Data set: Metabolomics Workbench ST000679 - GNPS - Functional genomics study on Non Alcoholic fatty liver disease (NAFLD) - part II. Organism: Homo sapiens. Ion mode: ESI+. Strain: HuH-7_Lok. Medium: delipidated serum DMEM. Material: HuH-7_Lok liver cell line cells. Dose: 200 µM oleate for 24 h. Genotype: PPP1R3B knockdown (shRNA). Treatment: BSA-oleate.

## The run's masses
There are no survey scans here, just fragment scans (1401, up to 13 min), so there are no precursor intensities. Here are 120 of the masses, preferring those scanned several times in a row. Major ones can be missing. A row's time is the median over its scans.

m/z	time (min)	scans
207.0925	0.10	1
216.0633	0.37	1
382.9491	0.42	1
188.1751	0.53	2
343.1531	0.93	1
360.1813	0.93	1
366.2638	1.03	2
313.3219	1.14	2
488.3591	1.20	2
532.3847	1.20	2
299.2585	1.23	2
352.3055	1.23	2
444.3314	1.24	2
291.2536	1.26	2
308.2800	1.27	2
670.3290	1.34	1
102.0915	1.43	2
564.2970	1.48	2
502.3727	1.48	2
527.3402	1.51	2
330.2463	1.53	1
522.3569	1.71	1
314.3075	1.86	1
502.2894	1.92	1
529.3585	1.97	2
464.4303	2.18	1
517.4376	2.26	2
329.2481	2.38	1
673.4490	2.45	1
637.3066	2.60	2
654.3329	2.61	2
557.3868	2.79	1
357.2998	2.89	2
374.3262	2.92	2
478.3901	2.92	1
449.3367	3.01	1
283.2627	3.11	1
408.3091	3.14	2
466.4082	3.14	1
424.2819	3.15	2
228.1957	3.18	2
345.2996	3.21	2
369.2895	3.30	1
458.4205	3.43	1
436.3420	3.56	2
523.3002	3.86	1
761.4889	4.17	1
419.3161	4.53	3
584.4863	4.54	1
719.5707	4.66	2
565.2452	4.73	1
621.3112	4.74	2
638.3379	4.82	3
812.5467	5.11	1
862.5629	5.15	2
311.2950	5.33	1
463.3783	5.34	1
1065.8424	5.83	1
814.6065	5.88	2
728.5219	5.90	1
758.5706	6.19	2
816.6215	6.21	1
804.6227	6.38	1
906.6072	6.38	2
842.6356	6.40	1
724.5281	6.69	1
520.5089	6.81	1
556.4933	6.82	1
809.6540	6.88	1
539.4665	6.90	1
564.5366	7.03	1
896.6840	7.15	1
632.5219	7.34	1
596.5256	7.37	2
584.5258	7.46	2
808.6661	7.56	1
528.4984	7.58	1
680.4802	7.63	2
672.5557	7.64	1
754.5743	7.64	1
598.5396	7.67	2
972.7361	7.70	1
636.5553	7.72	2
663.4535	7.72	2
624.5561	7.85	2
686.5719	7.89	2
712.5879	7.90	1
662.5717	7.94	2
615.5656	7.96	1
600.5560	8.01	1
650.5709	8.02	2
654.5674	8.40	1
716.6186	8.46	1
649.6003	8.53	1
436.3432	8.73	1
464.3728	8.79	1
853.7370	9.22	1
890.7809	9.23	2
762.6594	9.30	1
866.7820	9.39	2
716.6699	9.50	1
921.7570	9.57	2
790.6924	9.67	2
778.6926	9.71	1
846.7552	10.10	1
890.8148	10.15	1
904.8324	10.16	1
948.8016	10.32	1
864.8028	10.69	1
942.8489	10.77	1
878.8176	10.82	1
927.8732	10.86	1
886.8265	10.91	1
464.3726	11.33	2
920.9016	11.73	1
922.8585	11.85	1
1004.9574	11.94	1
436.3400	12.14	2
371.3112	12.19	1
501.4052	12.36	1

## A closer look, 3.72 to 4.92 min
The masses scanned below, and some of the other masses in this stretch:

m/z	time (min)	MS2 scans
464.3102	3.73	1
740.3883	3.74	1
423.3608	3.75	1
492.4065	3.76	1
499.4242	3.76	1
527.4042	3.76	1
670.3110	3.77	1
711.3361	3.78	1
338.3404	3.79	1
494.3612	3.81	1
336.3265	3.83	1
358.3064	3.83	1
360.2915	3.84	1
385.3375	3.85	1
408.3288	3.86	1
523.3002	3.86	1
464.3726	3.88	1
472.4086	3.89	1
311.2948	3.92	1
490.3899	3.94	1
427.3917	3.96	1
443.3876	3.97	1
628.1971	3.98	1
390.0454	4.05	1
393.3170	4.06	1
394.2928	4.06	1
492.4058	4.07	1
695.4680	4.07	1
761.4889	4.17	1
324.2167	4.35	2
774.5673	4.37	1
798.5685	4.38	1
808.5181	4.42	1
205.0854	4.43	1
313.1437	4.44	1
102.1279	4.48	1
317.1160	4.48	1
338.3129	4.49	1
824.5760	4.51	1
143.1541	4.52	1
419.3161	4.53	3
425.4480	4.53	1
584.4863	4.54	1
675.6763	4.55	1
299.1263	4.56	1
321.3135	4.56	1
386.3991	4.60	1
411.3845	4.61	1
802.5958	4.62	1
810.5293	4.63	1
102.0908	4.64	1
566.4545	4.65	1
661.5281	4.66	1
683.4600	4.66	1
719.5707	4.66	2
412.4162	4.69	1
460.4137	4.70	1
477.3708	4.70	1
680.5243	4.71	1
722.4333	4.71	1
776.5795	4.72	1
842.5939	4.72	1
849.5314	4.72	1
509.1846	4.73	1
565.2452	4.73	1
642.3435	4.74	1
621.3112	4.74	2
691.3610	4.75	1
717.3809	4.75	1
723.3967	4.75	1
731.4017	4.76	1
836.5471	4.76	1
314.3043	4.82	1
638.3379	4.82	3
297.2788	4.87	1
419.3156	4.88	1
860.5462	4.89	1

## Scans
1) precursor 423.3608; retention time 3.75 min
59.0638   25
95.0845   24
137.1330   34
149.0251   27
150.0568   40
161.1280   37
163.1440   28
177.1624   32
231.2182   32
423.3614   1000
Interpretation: Ion formula probably C30H47O+. May be an in-source fragment.

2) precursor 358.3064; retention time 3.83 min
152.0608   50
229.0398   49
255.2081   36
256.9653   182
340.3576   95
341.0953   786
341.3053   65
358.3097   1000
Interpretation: Ion formula probably C22H41NNaO+. This ion alone may not settle the call.

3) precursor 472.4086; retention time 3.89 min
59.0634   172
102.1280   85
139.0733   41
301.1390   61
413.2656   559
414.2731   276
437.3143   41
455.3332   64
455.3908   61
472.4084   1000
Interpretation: Low-mass fragments fit 102.1280 C6H16N+.

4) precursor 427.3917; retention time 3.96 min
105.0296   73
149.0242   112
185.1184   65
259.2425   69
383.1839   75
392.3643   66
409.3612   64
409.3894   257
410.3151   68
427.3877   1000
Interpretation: Unknown.

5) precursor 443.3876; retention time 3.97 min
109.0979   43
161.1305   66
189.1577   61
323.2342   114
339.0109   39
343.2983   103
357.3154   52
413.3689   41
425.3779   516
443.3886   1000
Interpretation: Ion formula C30H51O2+; adduct and structure open. Confidence 0.98.
Assigned peaks: 343.2983 = C24H39O+; 357.3154 = C25H41O+; 425.3779 = C30H49O+; 443.3886 = C30H51O2+ (precursor)
Candidates, with the chance of each: Panaxadiol, CC1(C)CCCC(C)(C2CCC3(C)C2C(O)CC2C4(C)CCC(O)C(C)(C)C4CCC23C)O1 as [M+H-H2O]+ (0.23); Myricadiol, CC1(C)CCC2(CO)CC=C3C(C)(CCC4C3(C)CCC3C(C)(C)C(O)CCC43C)C2C1 as [M+H]+ (0.04); something else (0.73)

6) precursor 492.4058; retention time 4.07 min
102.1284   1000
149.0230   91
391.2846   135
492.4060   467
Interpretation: Ion formula probably C30H54NO4+. This spectrum alone may not be enough to confirm it. Confidence 0.67.
Assigned peaks: 149.0230 = C8H5O3+; 391.2846 = C24H39O4+; 492.4060 = C30H54NO4+ (precursor)

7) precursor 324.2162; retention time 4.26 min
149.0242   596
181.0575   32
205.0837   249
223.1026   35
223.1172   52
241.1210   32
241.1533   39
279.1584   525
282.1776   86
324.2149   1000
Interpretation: Ion formula C18H30NO4+; adduct and structure open. This scan alone may not settle the call. Confidence 0.96.
Assigned peaks: 149.0242 = C8H5O3+; 279.1584 = C16H23O4+; 324.2149 = C18H30NO4+ (precursor)

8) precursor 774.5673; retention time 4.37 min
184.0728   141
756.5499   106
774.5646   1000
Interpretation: Likely the lipid PC 34:2;O (C42H80NO9P, [M+H]+). Confidence 0.81.
Assigned peaks: 184.0728 = C5H15NO4P+; 756.5499 = C42H79NO8P+; 774.5646 = C42H81NO9P+ (precursor)

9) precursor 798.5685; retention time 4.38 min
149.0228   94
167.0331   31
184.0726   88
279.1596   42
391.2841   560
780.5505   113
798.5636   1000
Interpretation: A weak lead: PC 36:4;O, C44H80NO9P, [M+H]+. This scan alone may not settle the call. Confidence 0.66.
Assigned peaks: 149.0228 = C8H5O3+; 167.0331 = C8H7O4+; 184.0726 = C5H15NO4P+; 279.1596 = C16H23O4+; 391.2841 = C24H39O4+; 780.5505 = C44H79NO8P+; 798.5636 = C44H81NO9P+ (precursor)

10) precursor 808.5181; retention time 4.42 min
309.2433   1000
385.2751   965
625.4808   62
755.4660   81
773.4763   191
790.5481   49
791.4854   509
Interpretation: Ion formula probably C44H75NO10P+.
Assigned peaks: 309.2433 = C19H33O3+; 385.2751 = C25H37O3+; 755.4660 = C44H68O8P+; 773.4763 = C44H70O9P+; 791.4854 = C44H72O10P+

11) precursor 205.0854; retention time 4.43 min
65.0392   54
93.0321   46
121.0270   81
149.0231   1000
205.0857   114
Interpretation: Ion formula C12H13O3+; adduct and structure open. Confidence 1.00. Likely class: Benzene and substituted derivatives.
Assigned peaks: 65.0392 = C5H5+; 149.0231 = C8H5O3+; 205.0857 = C12H13O3+ (precursor)

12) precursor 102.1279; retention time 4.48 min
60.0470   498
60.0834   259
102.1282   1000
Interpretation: Ion formula probably C6H16N+.

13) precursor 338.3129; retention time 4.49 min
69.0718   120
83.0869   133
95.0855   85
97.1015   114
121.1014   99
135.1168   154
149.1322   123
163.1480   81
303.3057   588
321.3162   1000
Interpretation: Low-mass fragments fit 135.1168 C10H15+, 121.1014 C9H13+, 97.1015 C7H13+, 95.0855 C7H11+.

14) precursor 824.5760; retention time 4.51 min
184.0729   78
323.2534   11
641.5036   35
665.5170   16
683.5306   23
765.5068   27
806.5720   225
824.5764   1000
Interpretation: Ion formula probably C46H83NO9P+. Confidence 0.59.
Assigned peaks: 184.0729 = C5H15NO4P+; 641.5036 = C41H70O3P+; 665.5170 = C43H69O5+; 765.5068 = C43H74O9P+; 806.5720 = C46H81NO8P+; 824.5764 = C46H83NO9P+ (precursor)

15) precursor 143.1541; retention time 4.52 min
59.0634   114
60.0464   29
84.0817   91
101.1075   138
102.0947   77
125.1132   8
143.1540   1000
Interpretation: Likely formula C8H18N2 ([M+H]+, ion C8H19N2+). Confidence 0.87.
Assigned peaks: 84.0817 = C5H10N+; 101.1075 = C5H13N2+; 143.1540 = C8H19N2+ (precursor)
Candidates for C8H18N2 [M+H]+, with the chance of each: N,N'-di(propan-2-yl)ethene-1,2-diamine, CC(C)NC=CNC(C)C (0.06); N,N'-di(propan-2-yl)ethanimidamide, CC(=NC(C)C)NC(C)C (0.06); something else (0.88)

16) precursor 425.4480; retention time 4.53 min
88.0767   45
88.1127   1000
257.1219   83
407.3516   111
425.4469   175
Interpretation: Tentative formulas, best first: C27H57N2O+ 0.27. Low-mass fragments fit 88.1127 C5H14N+.

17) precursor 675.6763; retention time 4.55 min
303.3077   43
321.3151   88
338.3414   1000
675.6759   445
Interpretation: Ion formula C44H87N2O2+; adduct and structure open. Confidence 0.98.
Assigned peaks: 321.3151 = C22H41O+; 338.3414 = C22H44NO+; 675.6759 = C44H87N2O2+ (precursor)

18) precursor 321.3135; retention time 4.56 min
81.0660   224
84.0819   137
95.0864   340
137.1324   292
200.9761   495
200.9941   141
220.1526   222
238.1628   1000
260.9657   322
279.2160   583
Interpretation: Low-mass fragments fit 137.1324 C10H17+, 95.0864 C7H11+.

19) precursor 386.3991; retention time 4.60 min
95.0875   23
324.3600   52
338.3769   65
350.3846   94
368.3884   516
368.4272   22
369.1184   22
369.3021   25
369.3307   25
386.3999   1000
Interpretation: Likely formula C24H51NO2 ([M+H]+, ion C24H52NO2+). This scan alone may not settle the call. Confidence 0.89.
Assigned peaks: 338.3769 = C23H48N+; 368.3884 = C24H50NO+; 386.3999 = C24H52NO2+ (precursor)

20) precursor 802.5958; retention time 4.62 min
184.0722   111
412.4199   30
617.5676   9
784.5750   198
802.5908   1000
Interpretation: Ion formula probably C44H85NO9P+. This scan alone may not settle the call.

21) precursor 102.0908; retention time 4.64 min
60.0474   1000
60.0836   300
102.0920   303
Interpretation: Ion formula probably C5H12NO+.

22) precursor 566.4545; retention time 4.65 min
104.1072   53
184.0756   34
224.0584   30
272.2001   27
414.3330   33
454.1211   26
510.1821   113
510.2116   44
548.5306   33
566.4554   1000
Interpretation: Ion formula probably C30H65NO6P+.

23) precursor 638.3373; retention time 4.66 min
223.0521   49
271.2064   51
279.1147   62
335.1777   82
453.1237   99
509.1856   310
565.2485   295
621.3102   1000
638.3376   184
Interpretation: Ion formula probably C33H54NO7P2+. Confidence 0.59.
Assigned peaks: 223.0521 = C11H12O3P+; 271.2064 = C19H27O+; 279.1147 = C15H20O3P+; 453.1237 = C21H27O7P2+; 509.1856 = C25H35O7P2+; 565.2485 = C29H43O7P2+; 621.3102 = C33H51O7P2+; 638.3376 = C33H54NO7P2+ (precursor)
Candidates for C33H50O7P2 [M+NH4]+, with the chance of each: CC(C)(C)c1ccc(OP2OCC3(CO2)COP(=O)(Oc2ccc(C(C)(C)C)cc2C(C)(C)C)OC3)c(C(C)(C)C)c1 (0.39); something else (0.61)

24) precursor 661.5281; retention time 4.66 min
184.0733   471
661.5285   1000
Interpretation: Likely formula C36H73N2O6P ([M+H]+, ion C36H74N2O6P+). Confidence 0.99. Likely class: Sphingolipids.
Assigned peaks: 184.0733 = C5H15NO4P+; 661.5285 = C36H74N2O6P+ (precursor)

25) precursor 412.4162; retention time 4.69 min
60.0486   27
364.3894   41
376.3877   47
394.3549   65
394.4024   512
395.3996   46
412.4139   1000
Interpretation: Tentative formulas, best first: C26H54NO2+ 0.93. If right, neutral C26H53NO2, [M+H]+.

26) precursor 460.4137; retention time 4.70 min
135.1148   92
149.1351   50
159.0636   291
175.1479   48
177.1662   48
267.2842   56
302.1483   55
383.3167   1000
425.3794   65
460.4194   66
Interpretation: Ion formula probably C30H54NO2+. This scan alone may not settle the call. Some main peaks are unassigned, so the spectrum may be mixed.

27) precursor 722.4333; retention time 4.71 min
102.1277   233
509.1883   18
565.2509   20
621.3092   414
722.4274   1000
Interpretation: Tentative formulas, best first: C35H64NO14+ 0.42. Low-mass fragments fit 102.1277 C6H16N+.

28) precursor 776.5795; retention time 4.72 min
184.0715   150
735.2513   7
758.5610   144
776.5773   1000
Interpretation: Ion formula probably C42H83NO9P+. This ion alone may not settle the call.

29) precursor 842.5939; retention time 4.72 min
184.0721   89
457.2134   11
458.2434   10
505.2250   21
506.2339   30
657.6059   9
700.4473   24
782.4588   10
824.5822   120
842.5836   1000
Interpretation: Ion formula probably C46H85NO10P+. Confidence 0.55.
Assigned peaks: 457.2134 = C26H34O5P+; 824.5822 = C46H83NO9P+; 842.5836 = C46H85NO10P+ (precursor)

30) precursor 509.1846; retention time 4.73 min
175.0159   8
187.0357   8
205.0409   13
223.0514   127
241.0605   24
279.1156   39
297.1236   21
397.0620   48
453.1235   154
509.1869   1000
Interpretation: Likely metal adduct ion. Confidence 0.66.

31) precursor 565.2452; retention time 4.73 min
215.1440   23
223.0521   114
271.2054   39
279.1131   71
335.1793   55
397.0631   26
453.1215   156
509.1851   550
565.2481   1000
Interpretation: Ion formula probably C29H43O7P2+. Confidence 0.58.
Assigned peaks: 215.1440 = C15H19O+; 223.0521 = C11H12O3P+; 271.2054 = C19H27O+; 453.1215 = C21H27O7P2+; 509.1851 = C25H35O7P2+; 565.2481 = C29H43O7P2+ (precursor)

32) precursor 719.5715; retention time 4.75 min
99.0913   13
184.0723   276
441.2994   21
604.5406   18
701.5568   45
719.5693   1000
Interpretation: Likely formula C39H79N2O7P ([M+H]+, ion C39H80N2O7P+). Confidence 0.95.
Assigned peaks: 99.0913 = C5H11N2+; 441.2994 = C21H46O7P+; 604.5406 = C35H75NO4P+; 701.5568 = C39H78N2O6P+; 719.5693 = C39H80N2O7P+ (precursor)

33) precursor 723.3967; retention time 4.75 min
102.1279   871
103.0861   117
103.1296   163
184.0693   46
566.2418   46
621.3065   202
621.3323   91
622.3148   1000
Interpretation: Low-mass fragments fit 103.0861 C4H11N2O+, 102.1279 C6H16N+.

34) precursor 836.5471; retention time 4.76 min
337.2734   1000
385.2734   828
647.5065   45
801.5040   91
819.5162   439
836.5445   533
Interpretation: Likely formula C46H75O10P ([M+NH4]+, ion C46H79NO10P+). Confidence 0.98.
Assigned peaks: 337.2734 = C21H37O3+; 801.5040 = C46H74O9P+; 819.5162 = C46H76O10P+; 836.5445 = C46H79NO10P+ (precursor)

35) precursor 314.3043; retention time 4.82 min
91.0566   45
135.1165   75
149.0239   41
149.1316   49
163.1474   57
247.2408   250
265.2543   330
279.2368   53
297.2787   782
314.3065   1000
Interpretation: Ion formula C19H40NO2+; adduct and structure open. Confidence 1.00.
Assigned peaks: 135.1165 = C10H15+; 163.1474 = C12H19+; 247.2408 = C18H31+; 265.2543 = C18H33O+; 297.2787 = C19H37O2+; 314.3065 = C19H40NO2+ (precursor)

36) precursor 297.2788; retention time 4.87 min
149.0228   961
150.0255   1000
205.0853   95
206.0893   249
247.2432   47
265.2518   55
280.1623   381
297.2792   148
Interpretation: Ion formula probably C19H37O2+. This ion alone may not settle the call. Some main peaks are unassigned, so the spectrum may be mixed.

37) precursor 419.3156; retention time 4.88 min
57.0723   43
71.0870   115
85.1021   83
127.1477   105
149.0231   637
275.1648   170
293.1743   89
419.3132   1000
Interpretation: [M+H]+ of C26H42O4; probably Diisononyl phthalate, CC(C)CCCCCCOC(=O)c1ccccc1C(=O)OCCCCCCC(C)C or a near isomer. Confidence 0.76. Likely class: Benzene and substituted derivatives.
Assigned peaks: 85.1021 = C6H13+; 127.1477 = C9H19+; 149.0231 = C8H5O3+; 275.1648 = C17H23O3+; 293.1743 = C17H25O4+; 419.3132 = C26H43O4+ (precursor)

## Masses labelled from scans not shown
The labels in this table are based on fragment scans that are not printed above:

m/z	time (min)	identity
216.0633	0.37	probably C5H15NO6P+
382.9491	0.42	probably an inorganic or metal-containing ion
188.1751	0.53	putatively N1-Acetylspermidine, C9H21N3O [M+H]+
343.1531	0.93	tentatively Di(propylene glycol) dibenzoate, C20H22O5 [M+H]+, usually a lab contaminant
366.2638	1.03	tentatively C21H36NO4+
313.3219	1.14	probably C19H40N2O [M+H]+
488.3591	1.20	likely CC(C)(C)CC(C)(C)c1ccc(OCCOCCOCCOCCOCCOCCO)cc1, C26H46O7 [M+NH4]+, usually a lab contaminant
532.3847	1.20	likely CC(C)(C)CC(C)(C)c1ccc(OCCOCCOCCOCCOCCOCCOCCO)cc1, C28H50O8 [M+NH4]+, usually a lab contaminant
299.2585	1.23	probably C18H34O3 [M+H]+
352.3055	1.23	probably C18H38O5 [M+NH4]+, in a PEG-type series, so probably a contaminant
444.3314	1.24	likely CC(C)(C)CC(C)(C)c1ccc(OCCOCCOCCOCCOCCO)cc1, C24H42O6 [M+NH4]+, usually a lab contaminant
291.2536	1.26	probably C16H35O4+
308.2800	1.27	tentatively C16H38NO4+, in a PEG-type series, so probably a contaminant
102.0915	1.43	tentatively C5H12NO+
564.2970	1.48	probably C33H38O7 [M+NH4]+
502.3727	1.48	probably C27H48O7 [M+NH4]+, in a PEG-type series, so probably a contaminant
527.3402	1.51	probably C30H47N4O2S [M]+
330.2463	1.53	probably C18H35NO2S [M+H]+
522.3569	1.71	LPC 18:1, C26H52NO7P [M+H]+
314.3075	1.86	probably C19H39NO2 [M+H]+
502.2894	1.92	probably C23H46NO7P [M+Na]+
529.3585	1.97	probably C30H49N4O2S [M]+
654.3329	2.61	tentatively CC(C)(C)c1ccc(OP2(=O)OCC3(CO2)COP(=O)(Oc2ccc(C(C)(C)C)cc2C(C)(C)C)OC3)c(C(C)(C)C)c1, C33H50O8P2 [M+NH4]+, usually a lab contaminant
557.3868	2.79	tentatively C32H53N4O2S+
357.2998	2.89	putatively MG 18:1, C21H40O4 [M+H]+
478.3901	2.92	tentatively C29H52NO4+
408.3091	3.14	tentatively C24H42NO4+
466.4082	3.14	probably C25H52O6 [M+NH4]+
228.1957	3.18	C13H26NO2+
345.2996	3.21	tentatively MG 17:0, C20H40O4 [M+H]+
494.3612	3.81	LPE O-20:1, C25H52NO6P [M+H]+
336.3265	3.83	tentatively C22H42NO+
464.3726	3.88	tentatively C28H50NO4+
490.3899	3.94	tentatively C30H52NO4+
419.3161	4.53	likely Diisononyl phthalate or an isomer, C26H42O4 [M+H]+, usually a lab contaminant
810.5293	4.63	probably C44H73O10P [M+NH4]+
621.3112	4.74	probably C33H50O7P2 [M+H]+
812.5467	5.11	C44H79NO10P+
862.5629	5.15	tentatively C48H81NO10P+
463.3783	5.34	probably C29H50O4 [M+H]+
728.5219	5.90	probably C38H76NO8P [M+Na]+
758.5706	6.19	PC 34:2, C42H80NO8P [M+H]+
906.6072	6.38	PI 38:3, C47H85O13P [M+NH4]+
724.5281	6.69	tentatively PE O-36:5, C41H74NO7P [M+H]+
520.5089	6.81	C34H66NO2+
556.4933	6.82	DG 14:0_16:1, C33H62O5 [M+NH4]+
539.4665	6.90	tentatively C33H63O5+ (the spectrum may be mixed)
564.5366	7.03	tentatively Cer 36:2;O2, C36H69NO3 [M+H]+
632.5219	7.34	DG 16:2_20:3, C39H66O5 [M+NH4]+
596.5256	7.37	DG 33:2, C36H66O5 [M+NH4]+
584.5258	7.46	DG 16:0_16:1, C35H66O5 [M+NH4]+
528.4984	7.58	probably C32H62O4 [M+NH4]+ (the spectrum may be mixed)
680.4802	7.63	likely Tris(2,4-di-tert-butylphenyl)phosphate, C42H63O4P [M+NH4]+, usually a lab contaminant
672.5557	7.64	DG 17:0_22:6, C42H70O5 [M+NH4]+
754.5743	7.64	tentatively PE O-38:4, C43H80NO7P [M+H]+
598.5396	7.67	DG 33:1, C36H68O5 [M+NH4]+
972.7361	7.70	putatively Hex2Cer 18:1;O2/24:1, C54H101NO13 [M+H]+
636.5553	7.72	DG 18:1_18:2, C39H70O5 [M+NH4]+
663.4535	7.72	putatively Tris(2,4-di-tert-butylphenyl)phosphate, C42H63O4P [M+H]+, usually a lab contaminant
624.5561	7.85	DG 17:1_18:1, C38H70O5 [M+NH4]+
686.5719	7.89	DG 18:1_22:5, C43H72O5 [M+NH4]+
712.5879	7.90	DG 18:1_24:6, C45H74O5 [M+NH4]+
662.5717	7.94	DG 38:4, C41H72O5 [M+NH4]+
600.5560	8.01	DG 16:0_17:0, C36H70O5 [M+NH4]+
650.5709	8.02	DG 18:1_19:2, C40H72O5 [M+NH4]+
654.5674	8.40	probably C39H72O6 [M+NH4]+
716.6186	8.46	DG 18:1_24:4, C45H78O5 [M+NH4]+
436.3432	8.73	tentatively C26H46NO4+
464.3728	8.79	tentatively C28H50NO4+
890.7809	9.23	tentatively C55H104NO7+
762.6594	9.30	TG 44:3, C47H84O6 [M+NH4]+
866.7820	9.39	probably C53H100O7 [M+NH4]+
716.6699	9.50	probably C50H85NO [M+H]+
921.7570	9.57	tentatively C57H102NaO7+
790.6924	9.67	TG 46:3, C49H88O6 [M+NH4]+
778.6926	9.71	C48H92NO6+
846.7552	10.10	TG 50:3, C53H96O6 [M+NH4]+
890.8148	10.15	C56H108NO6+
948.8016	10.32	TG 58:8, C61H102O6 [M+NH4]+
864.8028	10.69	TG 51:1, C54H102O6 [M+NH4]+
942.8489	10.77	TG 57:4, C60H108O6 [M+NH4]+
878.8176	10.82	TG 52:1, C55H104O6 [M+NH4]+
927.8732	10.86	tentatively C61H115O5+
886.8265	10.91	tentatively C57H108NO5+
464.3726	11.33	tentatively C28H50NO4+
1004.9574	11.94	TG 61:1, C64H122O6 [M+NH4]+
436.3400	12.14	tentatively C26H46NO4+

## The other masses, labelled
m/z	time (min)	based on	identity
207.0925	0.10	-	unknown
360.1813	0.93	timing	probably [M+NH4]+ of the molecule that gives 343.1531 (tentatively Di(propylene glycol) dibenzoate), usually a lab contaminant
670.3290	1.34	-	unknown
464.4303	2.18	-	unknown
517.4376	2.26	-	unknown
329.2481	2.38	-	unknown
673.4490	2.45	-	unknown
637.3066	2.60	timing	probably [M+H]+ of the molecule that gives 654.3329 (C33H50O8P2), usually a lab contaminant
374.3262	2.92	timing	probably [M+NH4]+ of the molecule that gives 357.2998 (putatively MG 18:1)
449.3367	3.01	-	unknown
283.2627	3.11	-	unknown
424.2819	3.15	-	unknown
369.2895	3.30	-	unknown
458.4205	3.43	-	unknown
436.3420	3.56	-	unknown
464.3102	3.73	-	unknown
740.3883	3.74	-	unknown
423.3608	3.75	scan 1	tentatively C30H47O+
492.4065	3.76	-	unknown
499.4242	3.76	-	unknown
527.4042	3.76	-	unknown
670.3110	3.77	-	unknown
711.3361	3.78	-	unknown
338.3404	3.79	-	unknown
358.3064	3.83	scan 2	tentatively C22H41NNaO+
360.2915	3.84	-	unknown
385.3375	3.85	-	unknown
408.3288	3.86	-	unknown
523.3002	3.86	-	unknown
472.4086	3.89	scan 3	unknown
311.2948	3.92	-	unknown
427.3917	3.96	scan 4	unknown
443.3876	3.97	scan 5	C30H51O2+
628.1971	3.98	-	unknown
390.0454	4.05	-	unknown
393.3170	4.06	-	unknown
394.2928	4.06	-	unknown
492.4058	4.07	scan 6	tentatively C30H54NO4+
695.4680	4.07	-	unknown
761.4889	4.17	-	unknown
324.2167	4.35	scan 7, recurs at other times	probably C18H30NO4+ (perhaps background, or a peak's tail)
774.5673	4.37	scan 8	likely PC 34:2;O, C42H80NO9P [M+H]+
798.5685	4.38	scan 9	tentatively PC 36:4;O, C44H80NO9P [M+H]+
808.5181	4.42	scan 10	tentatively C44H75NO10P+
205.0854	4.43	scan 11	C12H13O3+
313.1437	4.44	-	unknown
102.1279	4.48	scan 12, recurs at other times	tentatively C6H16N+ (perhaps background, or a peak's tail)
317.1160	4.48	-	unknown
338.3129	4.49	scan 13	unknown
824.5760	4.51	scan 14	tentatively C46H83NO9P+
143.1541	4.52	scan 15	probably C8H18N2 [M+H]+
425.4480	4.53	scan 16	unknown
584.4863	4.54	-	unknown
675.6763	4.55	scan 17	C44H87N2O2+
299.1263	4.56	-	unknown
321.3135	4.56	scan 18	unknown
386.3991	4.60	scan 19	probably C24H51NO2 [M+H]+
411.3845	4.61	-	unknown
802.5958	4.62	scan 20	tentatively C44H85NO9P+
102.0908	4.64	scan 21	tentatively C5H12NO+
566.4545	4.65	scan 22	tentatively C30H65NO6P+
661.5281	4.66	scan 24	probably C36H73N2O6P [M+H]+
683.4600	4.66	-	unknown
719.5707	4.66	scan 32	probably C39H79N2O7P [M+H]+
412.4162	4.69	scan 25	unknown
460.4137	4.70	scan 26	tentatively C30H54NO2+ (the spectrum may be mixed)
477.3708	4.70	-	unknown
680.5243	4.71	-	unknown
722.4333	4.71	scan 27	unknown
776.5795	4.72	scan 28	tentatively C42H83NO9P+
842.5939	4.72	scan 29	tentatively C46H85NO10P+
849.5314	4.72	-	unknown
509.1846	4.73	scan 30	probably a metal adduct ion
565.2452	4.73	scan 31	tentatively C29H43O7P2+
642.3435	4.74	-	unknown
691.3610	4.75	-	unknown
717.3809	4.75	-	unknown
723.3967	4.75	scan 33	unknown
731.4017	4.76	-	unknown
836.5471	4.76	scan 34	probably C46H75O10P [M+NH4]+
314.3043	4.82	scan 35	C19H40NO2+
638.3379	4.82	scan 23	tentatively C33H54NO7P2+
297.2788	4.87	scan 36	tentatively C19H37O2+ (the spectrum may be mixed)
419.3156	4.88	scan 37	likely Diisononyl phthalate or an isomer, C26H42O4 [M+H]+, usually a lab contaminant
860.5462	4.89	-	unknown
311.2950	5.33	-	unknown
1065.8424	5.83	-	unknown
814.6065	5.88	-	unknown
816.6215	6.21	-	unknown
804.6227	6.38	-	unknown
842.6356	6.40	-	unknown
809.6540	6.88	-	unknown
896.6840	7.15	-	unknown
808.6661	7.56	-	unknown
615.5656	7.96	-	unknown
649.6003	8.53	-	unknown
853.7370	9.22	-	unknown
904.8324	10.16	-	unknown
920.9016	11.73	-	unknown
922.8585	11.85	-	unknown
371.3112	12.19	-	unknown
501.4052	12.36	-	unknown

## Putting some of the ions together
- At 0.93 min, 2 masses probably come from one molecule, tentatively Di(propylene glycol) dibenzoate (C20H22O5), usually a lab contaminant: 343.1531 [M+H]+ and 360.1813 [M+NH4]+.
- At 2.61 min, 2 masses probably come from one molecule, tentatively CC(C)(C)c1ccc(OP2(=O)OCC3(CO2)COP(=O)(Oc2ccc(C(C)(C)C)cc2C(C)(C)C)OC3)c(C(C)(C)C)c1 (C33H50O8P2), usually a lab contaminant: 654.3329 [M+NH4]+ and 637.3066 [M+H]+.
- At 2.89 min, 2 masses probably come from one molecule, putatively MG 18:1 (C21H40O4): 357.2998 [M+H]+ and 374.3262 [M+NH4]+.